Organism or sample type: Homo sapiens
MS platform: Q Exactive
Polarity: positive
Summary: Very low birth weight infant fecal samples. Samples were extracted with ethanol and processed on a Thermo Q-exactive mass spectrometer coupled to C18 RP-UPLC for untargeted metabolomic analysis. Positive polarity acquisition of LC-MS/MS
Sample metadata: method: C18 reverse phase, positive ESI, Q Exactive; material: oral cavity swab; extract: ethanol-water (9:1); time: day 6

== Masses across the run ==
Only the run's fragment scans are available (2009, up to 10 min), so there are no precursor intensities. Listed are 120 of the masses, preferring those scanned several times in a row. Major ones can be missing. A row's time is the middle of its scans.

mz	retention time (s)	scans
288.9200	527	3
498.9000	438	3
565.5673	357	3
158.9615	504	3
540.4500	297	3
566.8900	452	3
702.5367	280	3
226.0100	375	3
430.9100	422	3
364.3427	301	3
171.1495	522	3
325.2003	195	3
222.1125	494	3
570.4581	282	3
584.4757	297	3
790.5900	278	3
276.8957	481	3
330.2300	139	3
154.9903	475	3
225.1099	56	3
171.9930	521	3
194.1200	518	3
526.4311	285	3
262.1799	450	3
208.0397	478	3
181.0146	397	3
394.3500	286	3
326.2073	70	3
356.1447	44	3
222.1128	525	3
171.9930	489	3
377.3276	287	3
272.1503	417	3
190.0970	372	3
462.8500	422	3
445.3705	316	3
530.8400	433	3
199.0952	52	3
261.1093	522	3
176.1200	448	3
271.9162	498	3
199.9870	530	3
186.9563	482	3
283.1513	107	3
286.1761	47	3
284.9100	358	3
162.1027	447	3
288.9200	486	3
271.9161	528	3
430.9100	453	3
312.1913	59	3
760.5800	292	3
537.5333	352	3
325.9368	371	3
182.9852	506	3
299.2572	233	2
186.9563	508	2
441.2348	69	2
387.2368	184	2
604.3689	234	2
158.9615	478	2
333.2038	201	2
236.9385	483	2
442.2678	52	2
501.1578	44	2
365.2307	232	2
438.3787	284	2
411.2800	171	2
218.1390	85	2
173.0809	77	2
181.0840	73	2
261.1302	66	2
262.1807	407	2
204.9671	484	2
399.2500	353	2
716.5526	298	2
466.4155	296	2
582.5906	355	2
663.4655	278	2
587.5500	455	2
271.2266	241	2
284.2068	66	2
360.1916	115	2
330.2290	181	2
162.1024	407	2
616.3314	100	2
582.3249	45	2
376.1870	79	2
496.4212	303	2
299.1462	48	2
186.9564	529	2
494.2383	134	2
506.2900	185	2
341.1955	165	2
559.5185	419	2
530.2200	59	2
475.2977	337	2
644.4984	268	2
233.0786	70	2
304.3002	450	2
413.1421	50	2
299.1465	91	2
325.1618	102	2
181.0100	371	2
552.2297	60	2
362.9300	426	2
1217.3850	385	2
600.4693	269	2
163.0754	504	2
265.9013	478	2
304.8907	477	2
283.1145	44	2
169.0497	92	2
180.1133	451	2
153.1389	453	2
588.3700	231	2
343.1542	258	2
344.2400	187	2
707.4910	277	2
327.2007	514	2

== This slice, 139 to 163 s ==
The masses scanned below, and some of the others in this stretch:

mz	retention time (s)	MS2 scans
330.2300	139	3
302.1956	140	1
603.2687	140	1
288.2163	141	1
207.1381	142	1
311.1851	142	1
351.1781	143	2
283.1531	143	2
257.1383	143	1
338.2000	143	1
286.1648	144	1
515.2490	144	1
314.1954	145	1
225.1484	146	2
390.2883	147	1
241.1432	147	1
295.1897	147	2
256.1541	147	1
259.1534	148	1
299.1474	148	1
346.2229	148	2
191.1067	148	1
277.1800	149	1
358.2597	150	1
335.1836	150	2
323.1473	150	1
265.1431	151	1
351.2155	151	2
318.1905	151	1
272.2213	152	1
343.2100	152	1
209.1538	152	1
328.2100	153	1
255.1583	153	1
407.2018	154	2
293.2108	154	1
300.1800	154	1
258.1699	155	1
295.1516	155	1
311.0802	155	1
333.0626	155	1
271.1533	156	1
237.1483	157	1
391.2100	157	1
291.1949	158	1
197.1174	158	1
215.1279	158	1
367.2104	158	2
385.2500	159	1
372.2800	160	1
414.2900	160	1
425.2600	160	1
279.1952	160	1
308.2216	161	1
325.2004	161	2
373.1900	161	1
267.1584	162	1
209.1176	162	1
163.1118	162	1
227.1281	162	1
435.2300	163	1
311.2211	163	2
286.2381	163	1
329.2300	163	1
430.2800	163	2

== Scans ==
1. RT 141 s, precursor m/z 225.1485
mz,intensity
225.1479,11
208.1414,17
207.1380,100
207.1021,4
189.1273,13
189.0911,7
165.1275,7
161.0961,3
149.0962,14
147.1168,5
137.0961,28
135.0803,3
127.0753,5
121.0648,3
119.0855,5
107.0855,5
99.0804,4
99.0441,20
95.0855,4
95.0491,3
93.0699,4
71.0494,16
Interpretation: Ion formula C13H21O3+; adduct and structure open. Estimated probability 1.00.
Fragment ions:
m/z 71.0494 C4H7O+
m/z 93.0699 C7H9+
m/z 95.0855 C7H11+
m/z 99.0441 C5H7O2+
m/z 107.0855 C8H11+
m/z 119.0855 C9H11+
m/z 127.0753 C7H11O2+
m/z 137.0961 C9H13O+
m/z 147.1168 C11H15+
m/z 149.0962 C10H13O+
m/z 165.1275 C11H17O+
m/z 189.1273 C13H17O+
m/z 207.1380 C13H19O2+
m/z 225.1479 precursor

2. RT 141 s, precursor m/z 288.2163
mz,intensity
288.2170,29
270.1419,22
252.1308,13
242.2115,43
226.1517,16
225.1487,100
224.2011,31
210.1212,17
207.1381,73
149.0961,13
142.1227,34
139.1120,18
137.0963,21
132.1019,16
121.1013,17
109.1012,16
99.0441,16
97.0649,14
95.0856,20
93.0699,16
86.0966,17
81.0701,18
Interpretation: Ion formula probably C15H30NO4+. Estimated probability 0.81.
Fragment ions:
m/z 81.0701 C6H9+
m/z 93.0699 C7H9+
m/z 95.0856 C7H11+
m/z 97.0649 C6H9O+
m/z 99.0441 C5H7O2+
m/z 109.1012 C8H13+
m/z 121.1013 C9H13+
m/z 137.0963 C9H13O+
m/z 139.1120 C9H15O+
m/z 149.0961 C10H13O+
m/z 207.1381 C13H19O2+
m/z 224.2011 C14H26NO+
m/z 225.1487 C13H21O3+
m/z 242.2115 C14H28NO2+
m/z 288.2170 precursor

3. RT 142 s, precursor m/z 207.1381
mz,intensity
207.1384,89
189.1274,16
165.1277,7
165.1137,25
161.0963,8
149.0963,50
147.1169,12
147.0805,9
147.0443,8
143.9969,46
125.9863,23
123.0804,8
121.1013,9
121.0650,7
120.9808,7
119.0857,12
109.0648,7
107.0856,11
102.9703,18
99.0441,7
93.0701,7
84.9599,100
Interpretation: Ion formula C13H19O2+; adduct and structure open. Much of the strong signal is not assigned to this ion.

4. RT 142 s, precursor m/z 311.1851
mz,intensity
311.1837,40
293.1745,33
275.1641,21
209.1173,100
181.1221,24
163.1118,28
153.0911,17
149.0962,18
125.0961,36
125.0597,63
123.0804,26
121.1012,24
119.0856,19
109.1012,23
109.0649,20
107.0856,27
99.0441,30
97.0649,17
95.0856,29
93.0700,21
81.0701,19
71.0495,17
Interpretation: Ion formula probably C17H27O5+. A better scan would help confirm this. Estimated probability 0.77.
Fragment ions:
m/z 71.0495 C4H7O+
m/z 81.0701 C6H9+
m/z 93.0700 C7H9+
m/z 95.0856 C7H11+
m/z 97.0649 C6H9O+
m/z 99.0441 C5H7O2+
m/z 107.0856 C8H11+
m/z 109.0649 C7H9O+
m/z 109.1012 C8H13+
m/z 119.0856 C9H11+
m/z 121.1012 C9H13+
m/z 123.0804 C8H11O+
m/z 125.0597 C7H9O2+
m/z 125.0961 C8H13O+
m/z 149.0962 C10H13O+
m/z 153.0911 C9H13O2+
m/z 163.1118 C11H15O+
m/z 181.1221 C11H17O2+
m/z 209.1173 C12H17O3+
m/z 275.1641 C17H23O3+
m/z 293.1745 C17H25O4+
m/z 311.1837 precursor

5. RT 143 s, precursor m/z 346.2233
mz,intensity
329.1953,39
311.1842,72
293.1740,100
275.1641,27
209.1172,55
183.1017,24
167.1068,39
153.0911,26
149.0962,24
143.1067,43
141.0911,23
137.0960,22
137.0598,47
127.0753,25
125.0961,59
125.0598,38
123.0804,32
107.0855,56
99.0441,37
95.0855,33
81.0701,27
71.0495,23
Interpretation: C17H32NO6+; most likely C17H28O6 as [M+NH4]+. No structure assigned. Estimated probability 0.99.
Fragment ions:
m/z 71.0495 C4H7O+
m/z 81.0701 C6H9+
m/z 95.0855 C7H11+
m/z 99.0441 C5H7O2+
m/z 107.0855 C8H11+
m/z 123.0804 C8H11O+
m/z 125.0598 C7H9O2+
m/z 125.0961 C8H13O+
m/z 127.0753 C7H11O2+
m/z 137.0598 C8H9O2+
m/z 137.0960 C9H13O+
m/z 141.0911 C8H13O2+
m/z 143.1067 C8H15O2+
m/z 149.0962 C10H13O+
m/z 153.0911 C9H13O2+
m/z 167.1068 C10H15O2+
m/z 183.1017 C10H15O3+
m/z 275.1641 C17H23O3+
m/z 293.1740 C17H25O4+
m/z 311.1842 C17H27O5+
m/z 329.1953 C17H29O6+

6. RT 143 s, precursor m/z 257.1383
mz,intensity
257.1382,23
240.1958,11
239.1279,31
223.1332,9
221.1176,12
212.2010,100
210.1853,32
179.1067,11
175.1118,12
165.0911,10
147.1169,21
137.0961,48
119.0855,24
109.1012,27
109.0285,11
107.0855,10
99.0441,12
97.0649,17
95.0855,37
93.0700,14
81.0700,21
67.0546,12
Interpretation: C13H21O5+; most likely C13H20O5 as [M+H]+. No structure assigned. Estimated probability 0.78.
Ranked candidates for C13H20O5 [M+H]+:
0.21 4-(1-ethoxycarbonyl-2-oxocyclohexyl)butanoic acid, CCOC(=O)C1(CCCC(=O)O)CCCCC1=O
0.07 COC(=O)CCCCC1(C(=O)OC)CCCC1=O
0.05 3-(1-ethoxycarbonyl-2-oxocycloheptyl)propanoic acid, CCOC(=O)C1(CCC(=O)O)CCCCCC1=O
0.67 other
Fragment ions:
m/z 67.0546 C5H7+
m/z 81.0700 C6H9+
m/z 93.0700 C7H9+
m/z 95.0855 C7H11+
m/z 97.0649 C6H9O+
m/z 99.0441 C5H7O2+
m/z 107.0855 C8H11+
m/z 109.0285 C6H5O2+
m/z 109.1012 C8H13+
m/z 119.0855 C9H11+
m/z 137.0961 C9H13O+
m/z 147.1169 C11H15+
m/z 165.0911 C10H13O2+
m/z 175.1118 C12H15O+
m/z 179.1067 C11H15O2+
m/z 221.1176 C13H17O3+
m/z 239.1279 C13H19O4+
m/z 257.1382 precursor

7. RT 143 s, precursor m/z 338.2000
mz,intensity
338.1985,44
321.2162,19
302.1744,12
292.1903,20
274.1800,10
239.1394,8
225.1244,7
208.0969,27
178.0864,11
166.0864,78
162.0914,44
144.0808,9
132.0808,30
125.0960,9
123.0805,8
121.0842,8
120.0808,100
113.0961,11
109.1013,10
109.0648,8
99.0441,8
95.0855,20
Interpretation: Small ions: 144.0808 C10H10N+, 132.0808 C9H10N+, 120.0808 C8H10N+, 109.1013 C8H13+, 95.0855 C7H11+. Formula candidates: C15H32NO5S+ 0.08. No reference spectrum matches.

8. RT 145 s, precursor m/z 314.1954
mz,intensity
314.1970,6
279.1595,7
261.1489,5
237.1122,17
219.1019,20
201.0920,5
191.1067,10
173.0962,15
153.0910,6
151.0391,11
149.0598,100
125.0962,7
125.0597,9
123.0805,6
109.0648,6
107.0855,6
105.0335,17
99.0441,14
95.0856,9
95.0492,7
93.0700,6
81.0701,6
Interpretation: C16H28NO5+; most likely C16H24O5 as [M+NH4]+. No structure assigned. Estimated probability 0.77.
Fragment ions:
m/z 81.0701 C6H9+
m/z 93.0700 C7H9+
m/z 95.0492 C6H7O+
m/z 95.0856 C7H11+
m/z 99.0441 C5H7O2+
m/z 105.0335 C7H5O+
m/z 107.0855 C8H11+
m/z 109.0648 C7H9O+
m/z 123.0805 C8H11O+
m/z 125.0597 C7H9O2+
m/z 125.0962 C8H13O+
m/z 149.0598 C9H9O2+
m/z 151.0391 C8H7O3+
m/z 153.0910 C9H13O2+
m/z 201.0920 C13H13O2+
m/z 219.1019 C13H15O3+
m/z 237.1122 C13H17O4+
m/z 261.1489 C16H21O3+
m/z 279.1595 C16H23O4+
m/z 314.1970 precursor

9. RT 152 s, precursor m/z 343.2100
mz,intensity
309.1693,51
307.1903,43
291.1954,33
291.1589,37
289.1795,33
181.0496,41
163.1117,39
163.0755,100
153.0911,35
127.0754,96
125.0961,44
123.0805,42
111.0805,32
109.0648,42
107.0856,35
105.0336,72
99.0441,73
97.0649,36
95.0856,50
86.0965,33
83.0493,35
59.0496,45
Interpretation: Precursor loses 2 H2O to 307.1903, 3 H2O to 289.1795. Small ions: 107.0856 C8H11+, 95.0856 C7H11+, 86.0965 C5H12N+, 59.0496 C3H7O+. Formula: undetermined. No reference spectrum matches.

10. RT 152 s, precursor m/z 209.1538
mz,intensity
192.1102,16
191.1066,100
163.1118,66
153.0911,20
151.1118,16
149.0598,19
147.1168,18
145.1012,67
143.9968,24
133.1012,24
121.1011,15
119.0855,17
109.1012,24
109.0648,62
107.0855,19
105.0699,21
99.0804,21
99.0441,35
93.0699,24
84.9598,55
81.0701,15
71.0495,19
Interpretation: C13H21O2+; most likely C13H20O2 as [M+H]+. No structure assigned. Estimated probability 0.83.
Fragment ions:
m/z 71.0495 C4H7O+
m/z 81.0701 C6H9+
m/z 93.0699 C7H9+
m/z 99.0441 C5H7O2+
m/z 99.0804 C6H11O+
m/z 105.0699 C8H9+
m/z 107.0855 C8H11+
m/z 109.0648 C7H9O+
m/z 109.1012 C8H13+
m/z 119.0855 C9H11+
m/z 121.1011 C9H13+
m/z 133.1012 C10H13+
m/z 145.1012 C11H13+
m/z 147.1168 C11H15+
m/z 151.1118 C10H15O+
m/z 153.0911 C9H13O2+
m/z 163.1118 C11H15O+

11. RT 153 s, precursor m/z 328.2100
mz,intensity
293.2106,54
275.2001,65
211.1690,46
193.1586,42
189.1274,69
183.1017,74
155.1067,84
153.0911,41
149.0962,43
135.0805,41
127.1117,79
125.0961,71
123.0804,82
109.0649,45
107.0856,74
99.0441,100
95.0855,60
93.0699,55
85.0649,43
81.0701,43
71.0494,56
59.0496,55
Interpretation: Small ions: 107.0856 C8H11+, 95.0855 C7H11+, 93.0699 C7H9+, 81.0701 C6H9+, 71.0494 C4H7O+, 59.0496 C3H7O+. Formula candidates: C17H30NO5+ 0.14. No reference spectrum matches. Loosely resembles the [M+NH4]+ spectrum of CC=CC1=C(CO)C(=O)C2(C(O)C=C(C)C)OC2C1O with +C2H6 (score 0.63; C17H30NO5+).

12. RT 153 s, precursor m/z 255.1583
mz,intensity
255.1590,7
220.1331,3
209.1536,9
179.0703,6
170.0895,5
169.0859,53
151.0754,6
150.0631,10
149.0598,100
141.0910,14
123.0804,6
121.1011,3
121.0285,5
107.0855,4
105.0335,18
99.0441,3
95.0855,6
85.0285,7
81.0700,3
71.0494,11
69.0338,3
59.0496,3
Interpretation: C14H23O4+; most likely C14H22O4 as [M+H]+. No structure assigned. Much of the strong signal is not assigned to this ion.

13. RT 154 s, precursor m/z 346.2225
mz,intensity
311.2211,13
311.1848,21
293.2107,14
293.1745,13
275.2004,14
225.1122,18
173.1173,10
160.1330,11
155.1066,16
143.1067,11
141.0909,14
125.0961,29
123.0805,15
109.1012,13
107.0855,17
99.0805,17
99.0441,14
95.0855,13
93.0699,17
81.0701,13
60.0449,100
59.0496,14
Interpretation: Ion formula probably C17H32NO6+. A better scan would help confirm this. Estimated probability 0.89.
Fragment ions:
m/z 59.0496 C3H7O+
m/z 81.0701 C6H9+
m/z 93.0699 C7H9+
m/z 95.0855 C7H11+
m/z 99.0441 C5H7O2+
m/z 99.0805 C6H11O+
m/z 107.0855 C8H11+
m/z 109.1012 C8H13+
m/z 123.0805 C8H11O+
m/z 125.0961 C8H13O+
m/z 141.0909 C8H13O2+
m/z 143.1067 C8H15O2+
m/z 155.1066 C9H15O2+
m/z 160.1330 C8H18NO2+
m/z 173.1173 C9H17O3+
m/z 293.1745 C17H25O4+
m/z 311.1848 C17H27O5+

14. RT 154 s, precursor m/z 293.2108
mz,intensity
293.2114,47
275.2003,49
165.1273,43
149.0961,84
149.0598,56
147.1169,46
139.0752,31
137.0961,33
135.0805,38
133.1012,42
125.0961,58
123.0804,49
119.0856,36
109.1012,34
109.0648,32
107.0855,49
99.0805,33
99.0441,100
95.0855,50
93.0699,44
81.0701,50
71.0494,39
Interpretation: Ion formula C18H29O3+; adduct and structure open. Estimated probability 1.00.
Fragment ions:
m/z 71.0494 C4H7O+
m/z 81.0701 C6H9+
m/z 93.0699 C7H9+
m/z 95.0855 C7H11+
m/z 99.0441 C5H7O2+
m/z 99.0805 C6H11O+
m/z 107.0855 C8H11+
m/z 109.0648 C7H9O+
m/z 109.1012 C8H13+
m/z 119.0856 C9H11+
m/z 123.0804 C8H11O+
m/z 125.0961 C8H13O+
m/z 133.1012 C10H13+
m/z 135.0805 C9H11O+
m/z 137.0961 C9H13O+
m/z 139.0752 C8H11O2+
m/z 147.1169 C11H15+
m/z 149.0598 C9H9O2+
m/z 149.0961 C10H13O+
m/z 165.1273 C11H17O+
m/z 275.2003 C18H27O2+
m/z 293.2114 precursor

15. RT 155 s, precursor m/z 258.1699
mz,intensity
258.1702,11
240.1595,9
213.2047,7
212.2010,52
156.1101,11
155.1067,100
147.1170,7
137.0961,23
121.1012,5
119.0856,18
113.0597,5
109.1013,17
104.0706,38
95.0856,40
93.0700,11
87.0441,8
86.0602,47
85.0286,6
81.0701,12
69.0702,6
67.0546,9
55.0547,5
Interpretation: C13H24NO4+; most likely C13H23NO4 as [M+H]+. No structure assigned. Estimated probability 0.85.
Fragment ions:
m/z 55.0547 C4H7+
m/z 67.0546 C5H7+
m/z 69.0702 C5H9+
m/z 81.0701 C6H9+
m/z 85.0286 C4H5O2+
m/z 86.0602 C4H8NO+
m/z 87.0441 C4H7O2+
m/z 93.0700 C7H9+
m/z 95.0856 C7H11+
m/z 104.0706 C4H10NO2+
m/z 109.1013 C8H13+
m/z 113.0597 C6H9O2+
m/z 119.0856 C9H11+
m/z 121.1012 C9H13+
m/z 137.0961 C9H13O+
m/z 147.1170 C11H15+
m/z 155.1067 C9H15O2+
m/z 240.1595 C13H22NO3+
m/z 258.1702 precursor

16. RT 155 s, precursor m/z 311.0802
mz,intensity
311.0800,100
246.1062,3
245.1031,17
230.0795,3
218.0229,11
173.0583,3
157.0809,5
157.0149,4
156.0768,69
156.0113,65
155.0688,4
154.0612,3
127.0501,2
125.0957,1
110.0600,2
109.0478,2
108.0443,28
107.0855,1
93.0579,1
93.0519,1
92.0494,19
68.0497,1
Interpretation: [M+H]+, C12H14N4O4S, COc1cc(NS(=O)(=O)c2ccc(N)cc2)nc(OC)n1, Sulfadimethoxine [level 2] Ambiguous: Sulfadoxine (COc1ncnc(NS(=O)(=O)c2ccc(N)cc2)c1OC) fits too.
Fragment ions:
m/z 92.0494 C6H6N+
m/z 108.0443 C6H6NO+
m/z 110.0600 C6H8NO+
m/z 127.0501 C5H7N2O2+
m/z 154.0612 C6H8N3O2+
m/z 156.0113 C6H6NO2S+
m/z 156.0768 C6H10N3O2+
m/z 218.0229 C6H8N3O4S+
m/z 245.1031 C12H13N4O2+
m/z 311.0800 precursor

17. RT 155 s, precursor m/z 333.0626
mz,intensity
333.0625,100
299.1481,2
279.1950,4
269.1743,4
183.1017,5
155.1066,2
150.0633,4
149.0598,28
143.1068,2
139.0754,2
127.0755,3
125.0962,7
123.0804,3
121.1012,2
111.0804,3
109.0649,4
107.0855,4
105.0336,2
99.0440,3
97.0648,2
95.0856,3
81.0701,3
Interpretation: Comes out with scan 16, and the two masses fit one molecule, C12H14N4O4S, as [M+H]+ there and [M+Na]+ here. [M+Na]+ of C12H14N4O4S; a weak lead is Sulfadimethoxine, COc1cc(NS(=O)(=O)c2ccc(N)cc2)nc(OC)n1 or something close to it. This ion alone may not settle the call. Estimated probability 0.66.
Fragment ions:
m/z 81.0701 C6H9+
m/z 95.0856 C7H11+
m/z 97.0648 C6H9O+
m/z 99.0440 C5H7O2+
m/z 105.0336 C7H5O+
m/z 107.0855 C8H11+
m/z 109.0649 C7H9O+
m/z 111.0804 C7H11O+
m/z 121.1012 C9H13+
m/z 123.0804 C8H11O+
m/z 125.0962 C8H13O+
m/z 127.0755 C7H11O2+
m/z 139.0754 C8H11O2+
m/z 149.0598 C9H9O2+
m/z 183.1017 C11H14NNa+•
m/z 333.0625 precursor

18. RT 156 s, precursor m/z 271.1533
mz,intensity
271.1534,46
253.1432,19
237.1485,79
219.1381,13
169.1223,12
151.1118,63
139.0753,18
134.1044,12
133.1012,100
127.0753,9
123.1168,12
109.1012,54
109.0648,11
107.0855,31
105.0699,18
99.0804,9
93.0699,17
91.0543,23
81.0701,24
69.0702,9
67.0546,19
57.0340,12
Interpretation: Ion formula probably C14H23O5+. A better scan would help confirm this. Estimated probability 0.69.
Fragment ions:
m/z 57.0340 C3H5O+
m/z 67.0546 C5H7+
m/z 69.0702 C5H9+
m/z 81.0701 C6H9+
m/z 91.0543 C7H7+
m/z 93.0699 C7H9+
m/z 99.0804 C6H11O+
m/z 105.0699 C8H9+
m/z 107.0855 C8H11+
m/z 109.0648 C7H9O+
m/z 109.1012 C8H13+
m/z 123.1168 C9H15+
m/z 127.0753 C7H11O2+
m/z 133.1012 C10H13+
m/z 139.0753 C8H11O2+
m/z 151.1118 C10H15O+
m/z 169.1223 C10H17O2+
m/z 253.1432 C14H21O4+
m/z 271.1534 precursor

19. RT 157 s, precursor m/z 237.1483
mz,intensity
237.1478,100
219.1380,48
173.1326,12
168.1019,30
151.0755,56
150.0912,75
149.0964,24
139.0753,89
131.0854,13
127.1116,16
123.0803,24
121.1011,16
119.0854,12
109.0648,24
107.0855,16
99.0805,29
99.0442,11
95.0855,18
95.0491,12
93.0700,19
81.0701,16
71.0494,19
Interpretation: Elutes with scan 12, and the two masses fit one molecule, C14H22O4, as [M+H]+ there and [M+H-H2O]+ here. That would make the ion C14H21O3+.
Fragment ions:
m/z 71.0494 C4H7O+
m/z 81.0701 C6H9+
m/z 93.0700 C7H9+
m/z 95.0491 C6H7O+
m/z 95.0855 C7H11+
m/z 99.0442 C5H7O2+
m/z 99.0805 C6H11O+
m/z 107.0855 C8H11+
m/z 109.0648 C7H9O+
m/z 119.0854 C9H11+
m/z 121.1011 C9H13+
m/z 123.0803 C8H11O+
m/z 127.1116 C8H15O+
m/z 131.0854 C10H11+
m/z 139.0753 C8H11O2+
m/z 149.0964 C10H13O+
m/z 151.0755 C9H11O2+
m/z 173.1326 C13H17+
m/z 219.1380 C14H19O2+
m/z 237.1478 precursor

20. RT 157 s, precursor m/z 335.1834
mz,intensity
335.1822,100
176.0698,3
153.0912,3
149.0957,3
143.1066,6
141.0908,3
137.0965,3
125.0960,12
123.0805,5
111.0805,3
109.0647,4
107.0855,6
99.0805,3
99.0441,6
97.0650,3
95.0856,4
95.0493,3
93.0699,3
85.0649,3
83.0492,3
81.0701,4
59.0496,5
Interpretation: C17H28NaO5+; most likely C17H28O5 as [M+Na]+. No structure assigned. A better scan would help confirm this. Estimated probability 0.73.
Fragment ions:
m/z 59.0496 C3H7O+
m/z 81.0701 C6H9+
m/z 83.0492 C5H7O+
m/z 85.0649 C5H9O+
m/z 93.0699 C7H9+
m/z 95.0493 C6H7O+
m/z 95.0856 C7H11+
m/z 97.0650 C6H9O+
m/z 99.0441 C5H7O2+
m/z 99.0805 C6H11O+
m/z 107.0855 C8H11+
m/z 109.0647 C7H9O+
m/z 111.0805 C7H11O+
m/z 123.0805 C8H11O+
m/z 125.0960 C8H13O+
m/z 137.0965 C9H13O+
m/z 141.0908 C8H13O2+
m/z 143.1066 C8H15O2+
m/z 149.0957 C10H13O+
m/z 153.0912 C9H13O2+
m/z 335.1822 precursor

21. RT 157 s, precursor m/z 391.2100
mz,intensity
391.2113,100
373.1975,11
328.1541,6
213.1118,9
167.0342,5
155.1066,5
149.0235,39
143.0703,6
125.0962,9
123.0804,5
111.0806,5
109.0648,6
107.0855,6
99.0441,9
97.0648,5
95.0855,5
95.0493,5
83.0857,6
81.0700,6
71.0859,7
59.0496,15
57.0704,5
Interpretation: C22H31O6+; most likely C22H30O6 as [M+H]+. No structure assigned. A better scan would help confirm this. Estimated probability 0.73.
Fragment ions:
m/z 57.0704 C4H9+
m/z 59.0496 C3H7O+
m/z 71.0859 C5H11+
m/z 81.0700 C6H9+
m/z 83.0857 C6H11+
m/z 95.0493 C6H7O+
m/z 95.0855 C7H11+
m/z 97.0648 C6H9O+
m/z 99.0441 C5H7O2+
m/z 107.0855 C8H11+
m/z 109.0648 C7H9O+
m/z 111.0806 C7H11O+
m/z 123.0804 C8H11O+
m/z 125.0962 C8H13O+
m/z 143.0703 C7H11O3+
m/z 149.0235 C8H5O3+
m/z 155.1066 C9H15O2+
m/z 167.0342 C8H7O4+
m/z 213.1118 C11H17O4+
m/z 391.2113 precursor

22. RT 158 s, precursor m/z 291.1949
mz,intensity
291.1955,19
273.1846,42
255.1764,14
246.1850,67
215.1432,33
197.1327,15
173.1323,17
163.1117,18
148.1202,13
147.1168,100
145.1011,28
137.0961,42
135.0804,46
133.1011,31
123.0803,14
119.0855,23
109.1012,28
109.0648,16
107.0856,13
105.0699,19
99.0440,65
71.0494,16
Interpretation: C18H27O3+; most likely C18H26O3 as [M+H]+. No structure assigned. Estimated probability 0.81.
Fragment ions:
m/z 71.0494 C4H7O+
m/z 99.0440 C5H7O2+
m/z 105.0699 C8H9+
m/z 107.0856 C8H11+
m/z 109.0648 C7H9O+
m/z 109.1012 C8H13+
m/z 119.0855 C9H11+
m/z 123.0803 C8H11O+
m/z 133.1011 C10H13+
m/z 135.0804 C9H11O+
m/z 137.0961 C9H13O+
m/z 145.1011 C11H13+
m/z 147.1168 C11H15+
m/z 163.1117 C11H15O+
m/z 173.1323 C13H17+
m/z 197.1327 C15H17+
m/z 215.1432 C15H19O+
m/z 273.1846 C18H25O2+
m/z 291.1955 precursor

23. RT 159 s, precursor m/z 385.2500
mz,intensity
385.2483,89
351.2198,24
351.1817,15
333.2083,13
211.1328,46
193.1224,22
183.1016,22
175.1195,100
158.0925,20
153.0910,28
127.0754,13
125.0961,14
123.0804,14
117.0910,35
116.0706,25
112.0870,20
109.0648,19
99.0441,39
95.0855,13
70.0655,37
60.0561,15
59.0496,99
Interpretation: Small ions: 116.0706 C5H10NO2+, 95.0855 C7H11+, 70.0655 C4H8N+, 59.0496 C3H7O+. Formula candidates: C23H33N2O3+ 0.18. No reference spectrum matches.

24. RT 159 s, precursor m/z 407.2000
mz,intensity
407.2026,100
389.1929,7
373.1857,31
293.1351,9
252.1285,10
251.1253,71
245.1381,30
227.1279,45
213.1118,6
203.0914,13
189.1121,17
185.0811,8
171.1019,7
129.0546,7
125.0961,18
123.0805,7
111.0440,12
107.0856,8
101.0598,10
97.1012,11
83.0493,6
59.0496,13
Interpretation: Small ions: 107.0856 C8H11+, 97.1012 C7H13+, 59.0496 C3H7O+. Formula: undetermined. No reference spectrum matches.

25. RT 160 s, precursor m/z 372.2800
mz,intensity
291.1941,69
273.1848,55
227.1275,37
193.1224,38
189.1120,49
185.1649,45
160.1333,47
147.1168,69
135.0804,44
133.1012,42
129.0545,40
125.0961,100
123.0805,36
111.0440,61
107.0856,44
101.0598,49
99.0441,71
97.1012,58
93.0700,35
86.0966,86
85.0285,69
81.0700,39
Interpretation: Small ions: 147.1168 C11H15+, 133.1012 C10H13+, 107.0856 C8H11+, 97.1012 C7H13+, 93.0700 C7H9+, 86.0966 C5H12N+, 85.0285 C4H5O2+, 81.0700 C6H9+. Formula: undetermined. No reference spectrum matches.

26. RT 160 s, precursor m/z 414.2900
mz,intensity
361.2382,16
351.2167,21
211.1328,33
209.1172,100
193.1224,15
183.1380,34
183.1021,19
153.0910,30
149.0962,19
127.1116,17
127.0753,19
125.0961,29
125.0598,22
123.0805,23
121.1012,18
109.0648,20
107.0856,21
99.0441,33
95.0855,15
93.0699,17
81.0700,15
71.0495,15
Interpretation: Small ions: 121.1012 C9H13+, 107.0856 C8H11+, 95.0855 C7H11+, 93.0699 C7H9+, 81.0700 C6H9+, 71.0495 C4H7O+. Formula: undetermined. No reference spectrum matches.

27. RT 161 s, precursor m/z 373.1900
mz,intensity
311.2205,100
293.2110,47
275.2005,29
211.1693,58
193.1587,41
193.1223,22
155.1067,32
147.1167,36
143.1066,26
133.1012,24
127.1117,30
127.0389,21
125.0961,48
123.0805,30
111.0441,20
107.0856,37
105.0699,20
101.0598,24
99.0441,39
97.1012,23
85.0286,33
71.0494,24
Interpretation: Small ions: 147.1167 C11H15+, 133.1012 C10H13+, 107.0856 C8H11+, 105.0699 C8H9+, 97.1012 C7H13+, 85.0286 C4H5O2+. Formula: undetermined. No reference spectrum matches.

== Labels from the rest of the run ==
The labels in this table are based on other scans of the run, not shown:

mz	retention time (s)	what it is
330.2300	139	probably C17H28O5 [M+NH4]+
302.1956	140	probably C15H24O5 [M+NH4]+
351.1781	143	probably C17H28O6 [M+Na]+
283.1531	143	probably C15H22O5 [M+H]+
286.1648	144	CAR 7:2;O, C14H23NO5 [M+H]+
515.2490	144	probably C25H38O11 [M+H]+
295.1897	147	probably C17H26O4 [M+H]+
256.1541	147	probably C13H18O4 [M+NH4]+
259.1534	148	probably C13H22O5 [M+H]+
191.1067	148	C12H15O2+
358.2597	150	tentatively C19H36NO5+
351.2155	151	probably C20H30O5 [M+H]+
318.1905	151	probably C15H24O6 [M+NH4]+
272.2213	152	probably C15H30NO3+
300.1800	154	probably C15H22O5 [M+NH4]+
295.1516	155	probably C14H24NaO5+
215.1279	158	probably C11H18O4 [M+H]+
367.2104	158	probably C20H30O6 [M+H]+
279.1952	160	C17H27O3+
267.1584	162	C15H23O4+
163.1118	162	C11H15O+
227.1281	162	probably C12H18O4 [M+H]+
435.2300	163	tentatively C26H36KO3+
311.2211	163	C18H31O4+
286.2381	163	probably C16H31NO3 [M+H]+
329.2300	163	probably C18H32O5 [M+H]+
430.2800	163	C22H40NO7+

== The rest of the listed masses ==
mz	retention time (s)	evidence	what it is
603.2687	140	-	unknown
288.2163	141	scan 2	tentatively C15H30NO4+
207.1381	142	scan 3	probably C13H19O2+ (the spectrum may be mixed)
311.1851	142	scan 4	tentatively C17H27O5+
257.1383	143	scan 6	probably C13H20O5 [M+H]+
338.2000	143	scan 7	unknown
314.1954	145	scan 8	probably C16H24O5 [M+NH4]+
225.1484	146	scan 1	C13H21O3+
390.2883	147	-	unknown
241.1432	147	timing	probably [M+H-H2O]+ of the molecule that gives 259.1534 (C13H22O5)
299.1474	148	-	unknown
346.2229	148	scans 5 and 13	probably C17H28O6 [M+NH4]+
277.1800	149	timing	probably [M+H-H2O]+ of the molecule that gives 295.1897 (C17H26O4)
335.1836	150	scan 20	probably C17H28O5 [M+Na]+
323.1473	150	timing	probably [M+Na]+ of the molecule that gives 318.1905 (C15H24O6)
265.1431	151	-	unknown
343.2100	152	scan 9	unknown
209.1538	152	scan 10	probably C13H20O2 [M+H]+
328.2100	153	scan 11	unknown
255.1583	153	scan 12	probably C14H22O4 [M+H]+ (the spectrum may be mixed)
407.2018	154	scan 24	unknown
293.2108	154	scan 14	C18H29O3+
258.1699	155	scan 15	probably C13H23NO4 [M+H]+
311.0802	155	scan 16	putatively Sulfadimethoxine or an isomer, C12H14N4O4S [M+H]+, often an added standard
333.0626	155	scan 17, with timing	probably [M+Na]+ of the molecule that gives 311.0802 (putatively Sulfadimethoxine or an isomer), often an added standard
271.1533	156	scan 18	tentatively C14H23O5+
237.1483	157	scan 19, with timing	probably [M+H-H2O]+ of the molecule that gives 255.1583 (C14H22O4)
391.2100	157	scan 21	probably C22H30O6 [M+H]+
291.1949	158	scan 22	probably C18H26O3 [M+H]+
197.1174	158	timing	probably [M+H-H2O]+ of the molecule that gives 215.1279 (C11H18O4)
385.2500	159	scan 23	unknown
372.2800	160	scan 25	unknown
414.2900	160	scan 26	unknown
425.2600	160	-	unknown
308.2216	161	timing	probably [M+NH4]+ of the molecule that gives 291.1949 (C18H26O3)
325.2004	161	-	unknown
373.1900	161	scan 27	unknown
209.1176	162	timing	probably [M+H-H2O]+ of the molecule that gives 227.1281 (C12H18O4)

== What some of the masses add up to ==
- At 147 s, 2 masses probably come from one molecule, C17H26O4: 295.1897 [M+H]+ and 277.1800 [M+H-H2O]+.
- At 148 s, 2 masses probably come from one molecule, C13H22O5: 259.1534 [M+H]+ and 241.1432 [M+H-H2O]+.
- At 151 s, 2 masses probably come from one molecule, C15H24O6: 318.1905 [M+NH4]+ and 323.1473 [M+Na]+.
- At 153 s, 2 masses probably come from one molecule, C14H22O4: 255.1583 [M+H]+ and 237.1483 [M+H-H2O]+.
- At 155 s, 2 masses probably come from one molecule, putatively Sulfadimethoxine or an isomer (C12H14N4O4S), often an added standard: 311.0802 [M+H]+ and 333.0626 [M+Na]+.
- At 158 s, 2 masses probably come from one molecule, C18H26O3: 291.1949 [M+H]+ and 308.2216 [M+NH4]+.
- At 158 s, 2 masses probably come from one molecule, C11H18O4: 215.1279 [M+H]+ and 197.1174 [M+H-H2O]+.
- At 162 s, 2 masses probably come from one molecule, C12H18O4: 227.1281 [M+H]+ and 209.1176 [M+H-H2O]+.